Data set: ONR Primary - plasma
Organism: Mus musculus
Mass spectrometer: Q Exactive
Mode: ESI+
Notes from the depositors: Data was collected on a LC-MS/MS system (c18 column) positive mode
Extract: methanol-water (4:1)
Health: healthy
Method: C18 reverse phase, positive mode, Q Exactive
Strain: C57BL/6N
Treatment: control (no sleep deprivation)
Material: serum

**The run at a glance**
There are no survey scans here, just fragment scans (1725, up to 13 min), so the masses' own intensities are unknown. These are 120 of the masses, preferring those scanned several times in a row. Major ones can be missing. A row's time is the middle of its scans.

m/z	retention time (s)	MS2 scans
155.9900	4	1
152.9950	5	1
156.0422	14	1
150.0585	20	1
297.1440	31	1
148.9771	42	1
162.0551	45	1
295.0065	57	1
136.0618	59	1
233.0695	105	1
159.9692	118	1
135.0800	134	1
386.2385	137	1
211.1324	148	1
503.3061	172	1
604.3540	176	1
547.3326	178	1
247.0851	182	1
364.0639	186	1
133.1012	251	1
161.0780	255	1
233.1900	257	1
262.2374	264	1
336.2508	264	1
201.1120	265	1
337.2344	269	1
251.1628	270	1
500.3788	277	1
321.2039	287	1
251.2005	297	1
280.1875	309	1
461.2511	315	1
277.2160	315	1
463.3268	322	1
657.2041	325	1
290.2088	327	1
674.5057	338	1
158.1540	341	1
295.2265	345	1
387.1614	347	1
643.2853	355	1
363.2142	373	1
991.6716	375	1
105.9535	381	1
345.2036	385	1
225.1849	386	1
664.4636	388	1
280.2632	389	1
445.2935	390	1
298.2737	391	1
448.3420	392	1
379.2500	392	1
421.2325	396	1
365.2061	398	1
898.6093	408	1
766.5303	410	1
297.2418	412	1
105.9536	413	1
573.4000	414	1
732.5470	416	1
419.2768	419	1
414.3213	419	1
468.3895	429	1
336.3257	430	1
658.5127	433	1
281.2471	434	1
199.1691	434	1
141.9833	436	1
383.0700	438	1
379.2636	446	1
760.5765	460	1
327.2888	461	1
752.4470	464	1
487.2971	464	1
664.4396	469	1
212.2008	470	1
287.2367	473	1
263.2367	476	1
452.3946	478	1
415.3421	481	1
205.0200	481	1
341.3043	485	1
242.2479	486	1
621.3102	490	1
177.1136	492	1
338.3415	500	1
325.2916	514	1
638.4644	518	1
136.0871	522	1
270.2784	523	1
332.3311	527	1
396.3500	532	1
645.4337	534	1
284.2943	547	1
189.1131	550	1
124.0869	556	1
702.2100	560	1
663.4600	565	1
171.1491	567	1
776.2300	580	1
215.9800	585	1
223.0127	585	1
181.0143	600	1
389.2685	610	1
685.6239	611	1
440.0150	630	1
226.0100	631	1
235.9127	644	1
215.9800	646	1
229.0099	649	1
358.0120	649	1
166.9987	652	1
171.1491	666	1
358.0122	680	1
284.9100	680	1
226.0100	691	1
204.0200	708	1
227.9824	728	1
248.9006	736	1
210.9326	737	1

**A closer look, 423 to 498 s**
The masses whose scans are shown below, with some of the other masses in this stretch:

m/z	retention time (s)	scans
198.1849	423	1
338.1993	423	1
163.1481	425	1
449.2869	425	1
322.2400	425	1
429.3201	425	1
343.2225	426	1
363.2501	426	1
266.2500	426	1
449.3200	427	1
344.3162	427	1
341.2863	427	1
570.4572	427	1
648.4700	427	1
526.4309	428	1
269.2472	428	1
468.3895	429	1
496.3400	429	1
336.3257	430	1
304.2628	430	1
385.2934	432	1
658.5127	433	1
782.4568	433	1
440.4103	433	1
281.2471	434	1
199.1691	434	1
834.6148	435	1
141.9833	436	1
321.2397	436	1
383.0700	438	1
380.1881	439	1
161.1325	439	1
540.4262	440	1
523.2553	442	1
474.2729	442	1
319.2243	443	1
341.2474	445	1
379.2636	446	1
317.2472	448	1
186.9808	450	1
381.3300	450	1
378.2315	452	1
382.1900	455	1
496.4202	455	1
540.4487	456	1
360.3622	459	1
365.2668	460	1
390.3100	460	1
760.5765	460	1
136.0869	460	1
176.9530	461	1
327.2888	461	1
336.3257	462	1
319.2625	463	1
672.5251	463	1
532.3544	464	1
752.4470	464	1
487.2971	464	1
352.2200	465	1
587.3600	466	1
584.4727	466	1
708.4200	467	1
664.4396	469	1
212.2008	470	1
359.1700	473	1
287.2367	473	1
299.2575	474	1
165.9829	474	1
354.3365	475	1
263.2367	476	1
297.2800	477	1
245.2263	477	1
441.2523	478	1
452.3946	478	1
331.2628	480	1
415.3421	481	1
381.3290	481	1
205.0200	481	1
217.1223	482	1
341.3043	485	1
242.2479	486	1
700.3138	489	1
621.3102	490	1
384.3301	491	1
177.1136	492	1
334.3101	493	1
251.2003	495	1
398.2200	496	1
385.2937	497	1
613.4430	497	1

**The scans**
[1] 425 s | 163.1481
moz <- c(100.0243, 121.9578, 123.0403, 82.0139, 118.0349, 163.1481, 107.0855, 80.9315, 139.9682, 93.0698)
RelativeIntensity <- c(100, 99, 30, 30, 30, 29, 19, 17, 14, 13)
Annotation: Tentative composition C12H19+. Possibly formed in the source. Much of the strong signal is not assigned to this ion.

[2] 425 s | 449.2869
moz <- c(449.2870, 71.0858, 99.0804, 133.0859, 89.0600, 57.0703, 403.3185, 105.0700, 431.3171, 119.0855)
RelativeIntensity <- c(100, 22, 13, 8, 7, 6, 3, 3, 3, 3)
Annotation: Tentative composition C24H42NaO6+. Another ion of the same compound would help confirm this.
Fragment ions: 57.0703 C4H9+; 71.0858 C5H11+; 99.0804 C6H11O+; 105.0700 C8H9+; 119.0855 C9H11+; 449.2870 precursor

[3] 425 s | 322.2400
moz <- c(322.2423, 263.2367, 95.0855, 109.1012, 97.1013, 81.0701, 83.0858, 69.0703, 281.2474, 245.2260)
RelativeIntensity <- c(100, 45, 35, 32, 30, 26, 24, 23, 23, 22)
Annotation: Small ions: 109.1012 C8H13+, 97.1013 C7H13+, 95.0855 C7H11+, 83.0858 C6H11+, 81.0701 C6H9+, 69.0703 C5H9+.

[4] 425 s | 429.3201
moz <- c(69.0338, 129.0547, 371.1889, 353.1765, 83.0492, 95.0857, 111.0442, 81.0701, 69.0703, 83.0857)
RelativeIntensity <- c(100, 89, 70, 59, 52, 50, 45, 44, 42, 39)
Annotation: Tentatively Sorbitan monooleate, CCCCCCCCC=CCCCCCCCC(=O)OCC(O)C1OCC(O)C1O or a related isomer (C24H44O6, [M+H]+).
Ranked candidates for C24H44O6 [M+H]+: Sorbitan monooleate, CCCCCCCCC=CCCCCCCCC(=O)OCC(O)C1OCC(O)C1O (48%); CCCCCCCCC=CCCCCCCCC(=O)OC(CO)C1OCC(O)C1O (5%); something else (47%)
Fragment ions: 69.0338 C4H5O+; 69.0703 C5H9+; 81.0701 C6H9+; 83.0492 C5H7O+; 83.0857 C6H11+; 95.0857 C7H11+; 111.0442 C6H7O2+; 129.0547 C6H9O3+

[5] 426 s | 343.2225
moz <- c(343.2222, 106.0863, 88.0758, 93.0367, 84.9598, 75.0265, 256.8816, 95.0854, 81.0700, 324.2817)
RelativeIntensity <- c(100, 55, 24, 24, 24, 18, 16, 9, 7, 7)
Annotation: Small ions: 106.0863 C4H12NO2+, 95.0854 C7H11+, 88.0758 C4H10NO+, 81.0700 C6H9+.

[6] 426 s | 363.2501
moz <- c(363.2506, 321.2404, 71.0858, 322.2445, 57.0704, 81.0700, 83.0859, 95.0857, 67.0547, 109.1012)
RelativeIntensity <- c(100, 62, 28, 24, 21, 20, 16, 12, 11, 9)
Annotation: Tentative composition C20H36NaO4+. Another ion of the same compound would help confirm this.
Fragment ions: 57.0704 C4H9+; 67.0547 C5H7+; 71.0858 C5H11+; 81.0700 C6H9+; 83.0859 C6H11+; 95.0857 C7H11+; 109.1012 C8H13+; 321.2404 C18H34NaO3+ (C2H2O lost); 363.2506 precursor

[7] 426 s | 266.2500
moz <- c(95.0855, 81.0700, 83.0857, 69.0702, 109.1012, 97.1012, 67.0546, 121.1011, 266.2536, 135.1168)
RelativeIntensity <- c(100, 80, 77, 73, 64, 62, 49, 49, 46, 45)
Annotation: Small ions: 83.0857 C6H11+, 69.0702 C5H9+, 67.0546 C5H7+.

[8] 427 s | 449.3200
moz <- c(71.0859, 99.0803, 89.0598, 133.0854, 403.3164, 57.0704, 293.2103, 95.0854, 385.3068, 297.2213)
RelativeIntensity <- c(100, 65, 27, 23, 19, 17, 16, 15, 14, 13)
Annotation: Small ions: 95.0854 C7H11+, 89.0598 C4H9O2+, 71.0859 C5H11+, 57.0704 C4H9+. Commonly read as 89.0598 (polyethylene glycol unit), though other structures fit. Tentative formulas, best first: C22H45N2O7+ 0.15.

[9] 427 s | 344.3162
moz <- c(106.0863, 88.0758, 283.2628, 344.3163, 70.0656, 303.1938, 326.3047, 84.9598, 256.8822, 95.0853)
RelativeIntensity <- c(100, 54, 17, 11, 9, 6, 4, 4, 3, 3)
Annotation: Likely N,N-bis(2-hydroxyethyl)hexadecanamide, CCCCCCCCCCCCCCCC(=O)N(CCO)CCO or a close isomer (C20H41NO3, [M+H]+). Likely class: Fatty Acyls.
Fragment ions: 70.0656 C4H8N+; 88.0758 C4H10NO+; 106.0863 C4H12NO2+; 283.2628 C18H35O2+ (C2H7NO lost); 344.3163 precursor

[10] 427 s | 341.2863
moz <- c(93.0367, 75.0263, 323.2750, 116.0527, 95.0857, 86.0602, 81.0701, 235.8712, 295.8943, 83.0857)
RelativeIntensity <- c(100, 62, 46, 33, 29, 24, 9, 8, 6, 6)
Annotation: Neutral losses: H2O to 323.2750. Small ions: 95.0857 C7H11+, 86.0602 C4H8NO+, 83.0857 C6H11+, 81.0701 C6H9+.

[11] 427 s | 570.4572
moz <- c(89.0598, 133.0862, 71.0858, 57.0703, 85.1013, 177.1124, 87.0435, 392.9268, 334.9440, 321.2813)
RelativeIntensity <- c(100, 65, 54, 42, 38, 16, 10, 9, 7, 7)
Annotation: Tentatively CCCCCCCCCCCCCOCCOCCOCCOCCOCCOCCOCCOCCO or a related isomer (C29H60O9, [M+NH4]+).
Fragment ions: 57.0703 C4H9+; 71.0858 C5H11+; 85.1013 C6H13+; 87.0435 C4H7O2+; 89.0598 C4H9O2+; 133.0862 C6H13O3+; 177.1124 C8H17O4+

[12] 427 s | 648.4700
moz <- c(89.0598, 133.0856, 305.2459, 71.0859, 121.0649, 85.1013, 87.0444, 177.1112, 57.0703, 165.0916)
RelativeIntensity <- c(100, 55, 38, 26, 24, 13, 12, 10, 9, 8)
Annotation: Likely formula C34H62O10 ([M+NH4]+, ion C34H66NO10+).
Ranked candidates for C34H62O10 [M+NH4]+: CCCCCCCCCCc1ccc(OCCOCCOCCOCCOCCOCCOCCOCCOCCO)cc1 (in silico) (15%); CCCCCCCCCc1ccc(OCCOCCCOCCOCCOCCOCCOCCOCCOCCO)cc1 (in silico) (3%); something else (82%)
Fragment ions: 57.0703 C4H9+; 71.0859 C5H11+; 85.1013 C6H13+; 87.0444 C4H7O2+; 121.0649 C8H9O+; 165.0916 C10H13O2+

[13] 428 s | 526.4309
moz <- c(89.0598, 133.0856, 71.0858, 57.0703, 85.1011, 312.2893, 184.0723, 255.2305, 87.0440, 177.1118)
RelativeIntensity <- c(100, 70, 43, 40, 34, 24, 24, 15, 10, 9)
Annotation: Tentatively CCCCCCCCCCCCCOCCOCCOCCOCCOCCOCCOCCO or a related isomer (C27H56O8, [M+NH4]+).
Fragment ions: 57.0703 C4H9+; 71.0858 C5H11+; 85.1011 C6H13+; 87.0440 C4H7O2+

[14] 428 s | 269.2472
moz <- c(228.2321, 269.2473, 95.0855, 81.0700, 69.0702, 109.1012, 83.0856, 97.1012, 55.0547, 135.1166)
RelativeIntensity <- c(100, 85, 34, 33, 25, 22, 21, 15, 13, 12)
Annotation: The ion is C17H33O2+.
Fragment ions: 55.0547 C4H7+; 69.0702 C5H9+; 81.0700 C6H9+; 83.0856 C6H11+; 95.0855 C7H11+; 97.1012 C7H13+; 109.1012 C8H13+; 135.1166 C10H15+; 269.2473 precursor

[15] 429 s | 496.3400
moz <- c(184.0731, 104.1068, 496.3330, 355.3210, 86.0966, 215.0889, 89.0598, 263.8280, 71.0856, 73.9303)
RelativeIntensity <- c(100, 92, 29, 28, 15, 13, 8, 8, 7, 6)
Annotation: The ion is C24H51NO7P+. Likely class: Glycerophospholipids.
Fragment ions: 71.0856 C5H11+; 86.0966 C5H12N+; 104.1068 C5H14NO+; 184.0731 C5H15NO4P+; 355.3210 C22H43O3+

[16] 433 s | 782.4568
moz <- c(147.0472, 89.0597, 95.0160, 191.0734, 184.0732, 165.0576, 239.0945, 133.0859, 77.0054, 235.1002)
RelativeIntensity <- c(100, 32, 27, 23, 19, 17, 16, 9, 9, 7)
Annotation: Small ions: 133.0859 C6H13O3+, 89.0597 C4H9O2+. Commonly read as 89.0597 (polyethylene glycol unit), though other structures fit.

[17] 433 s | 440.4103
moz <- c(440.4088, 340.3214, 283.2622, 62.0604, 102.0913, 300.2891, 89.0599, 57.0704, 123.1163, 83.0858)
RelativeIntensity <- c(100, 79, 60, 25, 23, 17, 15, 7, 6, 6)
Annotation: Likely formula C27H53NO3 ([M+H]+, ion C27H54NO3+).
Ranked candidates for C27H53NO3 [M+H]+: CCCCCCCCCCCCCCCC(=O)OCCN1C(C)(C)CC(O)CC1(C)C (in silico) (20%); something else (80%)
Fragment ions: 57.0704 C4H9+; 62.0604 C2H8NO+; 83.0858 C6H11+; 102.0913 C5H12NO+; 123.1163 C9H15+; 283.2622 C18H35O2+; 300.2891 C18H38NO2+; 340.3214 C21H42NO2+; 440.4088 precursor

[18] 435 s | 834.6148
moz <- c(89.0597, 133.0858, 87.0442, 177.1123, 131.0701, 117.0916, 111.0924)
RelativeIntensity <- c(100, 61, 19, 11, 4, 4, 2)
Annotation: Tentatively CCCCCCCCCCCCCOCCOCCOCCOCCOCCOCCOCCOCCOCCOCCOCCOCCOCCOCCO or a related isomer (C41H84O15, [M+NH4]+).
Fragment ions: 87.0442 C4H7O2+; 89.0597 C4H9O2+; 133.0858 C6H13O3+; 177.1123 C8H17O4+

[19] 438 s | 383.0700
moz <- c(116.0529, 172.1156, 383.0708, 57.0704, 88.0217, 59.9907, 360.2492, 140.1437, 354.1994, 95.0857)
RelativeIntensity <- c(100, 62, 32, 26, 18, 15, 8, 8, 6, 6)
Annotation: Small ions: 140.1437 C9H18N+, 95.0857 C7H11+, 57.0704 C4H9+. Tentative formulas, best first: C14H20N2NaO5S2+ 0.15.

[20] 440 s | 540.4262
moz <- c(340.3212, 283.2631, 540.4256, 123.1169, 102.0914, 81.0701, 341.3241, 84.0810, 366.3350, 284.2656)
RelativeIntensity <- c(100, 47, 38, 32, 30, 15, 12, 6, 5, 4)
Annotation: The ion is C31H58NO6+.
Fragment ions: 81.0701 C6H9+; 84.0810 C5H10N+; 102.0914 C5H12NO+; 123.1169 C9H15+; 283.2631 C18H35O2+; 340.3212 C21H42NO2+; 540.4256 precursor

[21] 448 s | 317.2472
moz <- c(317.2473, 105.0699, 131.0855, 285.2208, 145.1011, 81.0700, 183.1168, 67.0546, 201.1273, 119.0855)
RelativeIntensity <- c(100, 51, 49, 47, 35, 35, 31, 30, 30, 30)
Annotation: Likely formula C21H32O2 ([M+H]+, ion C21H33O2+).
Fragment ions: 67.0546 C5H7+; 81.0700 C6H9+; 105.0699 C8H9+; 119.0855 C9H11+; 131.0855 C10H11+; 145.1011 C11H13+; 201.1273 C14H17O+; 285.2208 C20H29O+ (CH4O lost); 317.2473 precursor

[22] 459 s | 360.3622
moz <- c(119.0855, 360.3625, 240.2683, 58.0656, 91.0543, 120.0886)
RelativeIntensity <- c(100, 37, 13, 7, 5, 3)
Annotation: The ion is C25H46N+.
Fragment ions: 58.0656 C3H8N+; 91.0543 C7H7+; 119.0855 C9H11+; 240.2683 C16H34N+; 360.3625 precursor

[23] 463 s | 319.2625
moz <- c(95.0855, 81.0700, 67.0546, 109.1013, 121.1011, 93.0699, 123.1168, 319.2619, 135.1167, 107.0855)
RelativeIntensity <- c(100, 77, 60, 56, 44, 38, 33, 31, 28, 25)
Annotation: The ion is C21H35O2+.
Fragment ions: 67.0546 C5H7+; 81.0700 C6H9+; 93.0699 C7H9+; 95.0855 C7H11+; 107.0855 C8H11+; 109.1013 C8H13+; 121.1011 C9H13+; 123.1168 C9H15+; 135.1167 C10H15+; 319.2619 precursor

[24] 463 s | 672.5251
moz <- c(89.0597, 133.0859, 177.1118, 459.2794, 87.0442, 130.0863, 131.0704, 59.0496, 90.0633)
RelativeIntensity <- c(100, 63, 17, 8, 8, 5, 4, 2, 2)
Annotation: Likely formula C34H70O11 ([M+NH4]+, ion C34H74NO11+).
Ranked candidates for C34H70O11 [M+NH4]+: CCCCCCCCCCCCCCOCCOCCOCCOCCOCCOCCOCCOCCOCCOCCO (28%); CCCCCCCCCCCCC(C)OCCOCCOCCOCCOCCOCCOCCOCCOCCOCCO (in silico) (5%); something else (67%)
Fragment ions: 87.0442 C4H7O2+; 89.0597 C4H9O2+; 131.0704 C6H11O3+; 133.0859 C6H13O3+; 177.1118 C8H17O4+; 459.2794 C20H43O11+

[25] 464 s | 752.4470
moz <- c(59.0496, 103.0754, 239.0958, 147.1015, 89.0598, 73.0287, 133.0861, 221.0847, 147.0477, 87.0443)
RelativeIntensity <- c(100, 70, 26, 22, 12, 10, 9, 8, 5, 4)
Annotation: Small ions: 133.0861 C6H13O3+, 103.0754 C5H11O2+, 89.0598 C4H9O2+, 73.0287 C3H5O2+, 59.0496 C3H7O+.

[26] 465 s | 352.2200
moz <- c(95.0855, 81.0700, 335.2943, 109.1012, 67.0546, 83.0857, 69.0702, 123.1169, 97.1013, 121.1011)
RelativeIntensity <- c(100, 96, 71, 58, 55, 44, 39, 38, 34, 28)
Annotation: Small ions: 123.1169 C9H15+, 121.1011 C9H13+, 109.1012 C8H13+, 97.1013 C7H13+, 95.0855 C7H11+, 83.0857 C6H11+, 81.0700 C6H9+, 69.0702 C5H9+, 67.0546 C5H7+.

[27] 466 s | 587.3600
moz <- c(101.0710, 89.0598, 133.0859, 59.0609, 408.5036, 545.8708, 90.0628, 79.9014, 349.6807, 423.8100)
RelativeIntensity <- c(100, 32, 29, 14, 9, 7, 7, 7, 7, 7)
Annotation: Small ions: 133.0859 C6H13O3+, 101.0710 C4H9N2O+, 89.0598 C4H9O2+, 59.0609 C2H7N2+. Commonly read as 133.0859 (polyethylene glycol unit), 89.0598 (polyethylene glycol unit), though other structures fit.

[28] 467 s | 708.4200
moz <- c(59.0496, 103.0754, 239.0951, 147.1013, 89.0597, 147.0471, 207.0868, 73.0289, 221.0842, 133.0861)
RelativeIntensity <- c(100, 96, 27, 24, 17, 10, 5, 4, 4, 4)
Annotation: Small ions: 103.0754 C5H11O2+, 89.0597 C4H9O2+, 59.0496 C3H7O+. Commonly read as 89.0597 (polyethylene glycol unit), though other structures fit.

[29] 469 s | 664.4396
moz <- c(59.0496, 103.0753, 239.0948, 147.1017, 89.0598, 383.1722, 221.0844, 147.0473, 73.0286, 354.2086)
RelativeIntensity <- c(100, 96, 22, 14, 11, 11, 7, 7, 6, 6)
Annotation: Small ions: 147.1017 C7H15O3+, 103.0753 C5H11O2+, 89.0598 C4H9O2+, 73.0286 C3H5O2+, 59.0496 C3H7O+.

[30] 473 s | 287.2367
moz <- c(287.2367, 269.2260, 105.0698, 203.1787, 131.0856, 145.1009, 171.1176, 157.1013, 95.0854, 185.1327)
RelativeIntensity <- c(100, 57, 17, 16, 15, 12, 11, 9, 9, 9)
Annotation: The ion is C20H31O+.
Fragment ions: 95.0854 C7H11+; 105.0698 C8H9+; 131.0856 C10H11+; 145.1009 C11H13+; 157.1013 C12H13+; 171.1176 C13H15+; 185.1327 C14H17+; 203.1787 C15H23+ (C5H8O lost); 269.2260 C20H29+ (H2O lost); 287.2367 precursor

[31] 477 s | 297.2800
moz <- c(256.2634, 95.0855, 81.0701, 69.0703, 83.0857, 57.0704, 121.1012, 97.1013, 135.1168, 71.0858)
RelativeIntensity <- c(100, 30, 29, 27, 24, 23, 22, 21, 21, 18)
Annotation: The ion is C19H37O2+.
Fragment ions: 57.0704 C4H9+; 69.0703 C5H9+; 71.0858 C5H11+; 81.0701 C6H9+; 83.0857 C6H11+; 95.0855 C7H11+; 97.1013 C7H13+; 121.1012 C9H13+; 135.1168 C10H15+

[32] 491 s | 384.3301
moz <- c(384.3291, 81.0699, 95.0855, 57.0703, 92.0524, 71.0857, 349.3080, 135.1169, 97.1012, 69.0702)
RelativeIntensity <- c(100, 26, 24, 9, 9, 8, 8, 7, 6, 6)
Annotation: Small ions: 135.1169 C10H15+, 97.1012 C7H13+, 95.0855 C7H11+, 81.0699 C6H9+, 71.0857 C5H11+, 69.0702 C5H9+, 57.0703 C4H9+.

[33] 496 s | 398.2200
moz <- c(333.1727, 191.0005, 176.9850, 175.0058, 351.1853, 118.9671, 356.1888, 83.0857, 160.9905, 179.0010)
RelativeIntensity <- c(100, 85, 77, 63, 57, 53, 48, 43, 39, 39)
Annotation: Small ions: 83.0857 C6H11+. Tentative formulas, best first: C17H36NO7S+ 0.15.

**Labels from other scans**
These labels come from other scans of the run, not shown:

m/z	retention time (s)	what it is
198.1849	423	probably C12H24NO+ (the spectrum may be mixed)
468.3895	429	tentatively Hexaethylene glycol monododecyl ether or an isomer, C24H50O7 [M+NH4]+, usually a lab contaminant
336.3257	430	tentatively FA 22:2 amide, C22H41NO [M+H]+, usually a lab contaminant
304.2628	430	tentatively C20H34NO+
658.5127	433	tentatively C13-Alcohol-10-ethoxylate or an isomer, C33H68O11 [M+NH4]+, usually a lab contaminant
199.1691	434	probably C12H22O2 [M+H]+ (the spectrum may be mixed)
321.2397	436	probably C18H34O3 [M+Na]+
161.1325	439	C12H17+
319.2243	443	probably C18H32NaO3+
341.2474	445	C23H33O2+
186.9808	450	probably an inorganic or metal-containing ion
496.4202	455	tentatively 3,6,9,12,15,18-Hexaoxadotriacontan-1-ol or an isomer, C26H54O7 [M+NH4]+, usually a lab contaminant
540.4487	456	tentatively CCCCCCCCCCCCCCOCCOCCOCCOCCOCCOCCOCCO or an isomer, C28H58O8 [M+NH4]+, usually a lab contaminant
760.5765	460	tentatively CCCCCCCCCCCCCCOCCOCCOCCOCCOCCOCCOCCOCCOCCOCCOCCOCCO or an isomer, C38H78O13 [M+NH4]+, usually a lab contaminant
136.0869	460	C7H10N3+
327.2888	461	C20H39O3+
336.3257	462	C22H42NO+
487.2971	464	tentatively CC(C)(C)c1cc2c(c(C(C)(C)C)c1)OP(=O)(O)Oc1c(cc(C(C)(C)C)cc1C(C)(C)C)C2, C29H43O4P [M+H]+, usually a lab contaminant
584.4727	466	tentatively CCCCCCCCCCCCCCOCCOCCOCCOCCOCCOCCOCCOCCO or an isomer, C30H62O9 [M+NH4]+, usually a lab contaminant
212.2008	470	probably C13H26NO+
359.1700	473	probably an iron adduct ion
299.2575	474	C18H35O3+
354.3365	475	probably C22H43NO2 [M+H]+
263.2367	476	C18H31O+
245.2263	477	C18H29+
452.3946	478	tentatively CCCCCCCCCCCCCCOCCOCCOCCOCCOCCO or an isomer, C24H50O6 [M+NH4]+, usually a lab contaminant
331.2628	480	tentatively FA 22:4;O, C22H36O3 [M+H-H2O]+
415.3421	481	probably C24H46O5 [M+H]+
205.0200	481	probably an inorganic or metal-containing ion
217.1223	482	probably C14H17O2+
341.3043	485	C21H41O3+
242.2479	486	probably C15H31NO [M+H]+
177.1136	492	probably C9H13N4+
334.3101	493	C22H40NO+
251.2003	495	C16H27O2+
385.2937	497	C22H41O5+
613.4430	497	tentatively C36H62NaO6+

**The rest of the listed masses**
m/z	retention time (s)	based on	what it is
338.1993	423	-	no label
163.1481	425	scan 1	tentatively C12H19+ (the spectrum may be mixed)
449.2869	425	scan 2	tentatively C24H42NaO6+
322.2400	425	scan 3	no label
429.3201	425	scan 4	tentatively Sorbitan monooleate or an isomer, C24H44O6 [M+H]+, usually a lab contaminant
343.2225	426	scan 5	no label
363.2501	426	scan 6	tentatively C20H36NaO4+
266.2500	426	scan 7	no label
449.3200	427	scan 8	no label
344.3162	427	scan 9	likely N,N-bis(2-hydroxyethyl)hexadecanamide or an isomer, C20H41NO3 [M+H]+, usually a lab contaminant
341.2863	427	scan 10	no label
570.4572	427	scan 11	tentatively CCCCCCCCCCCCCOCCOCCOCCOCCOCCOCCOCCOCCO or an isomer, C29H60O9 [M+NH4]+, usually a lab contaminant
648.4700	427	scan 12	probably C34H62O10 [M+NH4]+
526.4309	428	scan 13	tentatively CCCCCCCCCCCCCOCCOCCOCCOCCOCCOCCOCCO or an isomer, C27H56O8 [M+NH4]+, usually a lab contaminant
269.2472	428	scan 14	C17H33O2+
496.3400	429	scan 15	C24H51NO7P+
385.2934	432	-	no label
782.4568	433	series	likely a PEG-type polymer or detergent, one of a series 44.026 Da apart in neutral mass
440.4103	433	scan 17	probably C27H53NO3 [M+H]+
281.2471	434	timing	probably [M+H-H2O]+ of the molecule that gives 321.2397 (C18H34O3)
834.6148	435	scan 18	tentatively CCCCCCCCCCCCCOCCOCCOCCOCCOCCOCCOCCOCCOCCOCCOCCOCCOCCOCCO or an isomer, C41H84O15 [M+NH4]+, usually a lab contaminant
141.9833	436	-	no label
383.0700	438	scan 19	no label
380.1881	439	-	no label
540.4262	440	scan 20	C31H58NO6+
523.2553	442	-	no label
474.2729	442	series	likely a PEG-type polymer or detergent, one of a series 44.026 Da apart in neutral mass
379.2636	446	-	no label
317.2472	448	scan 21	probably C21H32O2 [M+H]+
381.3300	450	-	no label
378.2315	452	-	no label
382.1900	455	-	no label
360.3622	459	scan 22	C25H46N+
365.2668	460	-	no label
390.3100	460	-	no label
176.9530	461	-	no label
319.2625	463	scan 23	C21H35O2+
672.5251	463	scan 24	probably C34H70O11 [M+NH4]+, in a PEG-type series, so probably a contaminant
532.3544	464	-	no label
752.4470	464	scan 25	no label
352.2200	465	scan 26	no label
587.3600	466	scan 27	no label
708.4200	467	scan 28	no label
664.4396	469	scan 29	no label
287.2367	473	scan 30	C20H31O+
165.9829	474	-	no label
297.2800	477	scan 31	C19H37O2+
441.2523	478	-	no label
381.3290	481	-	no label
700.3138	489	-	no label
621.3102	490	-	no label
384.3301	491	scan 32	no label
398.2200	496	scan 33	no label

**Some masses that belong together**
- At 436 s, 2 masses probably come from one molecule, C18H34O3: 321.2397 [M+Na]+ and 281.2471 [M+H-H2O]+.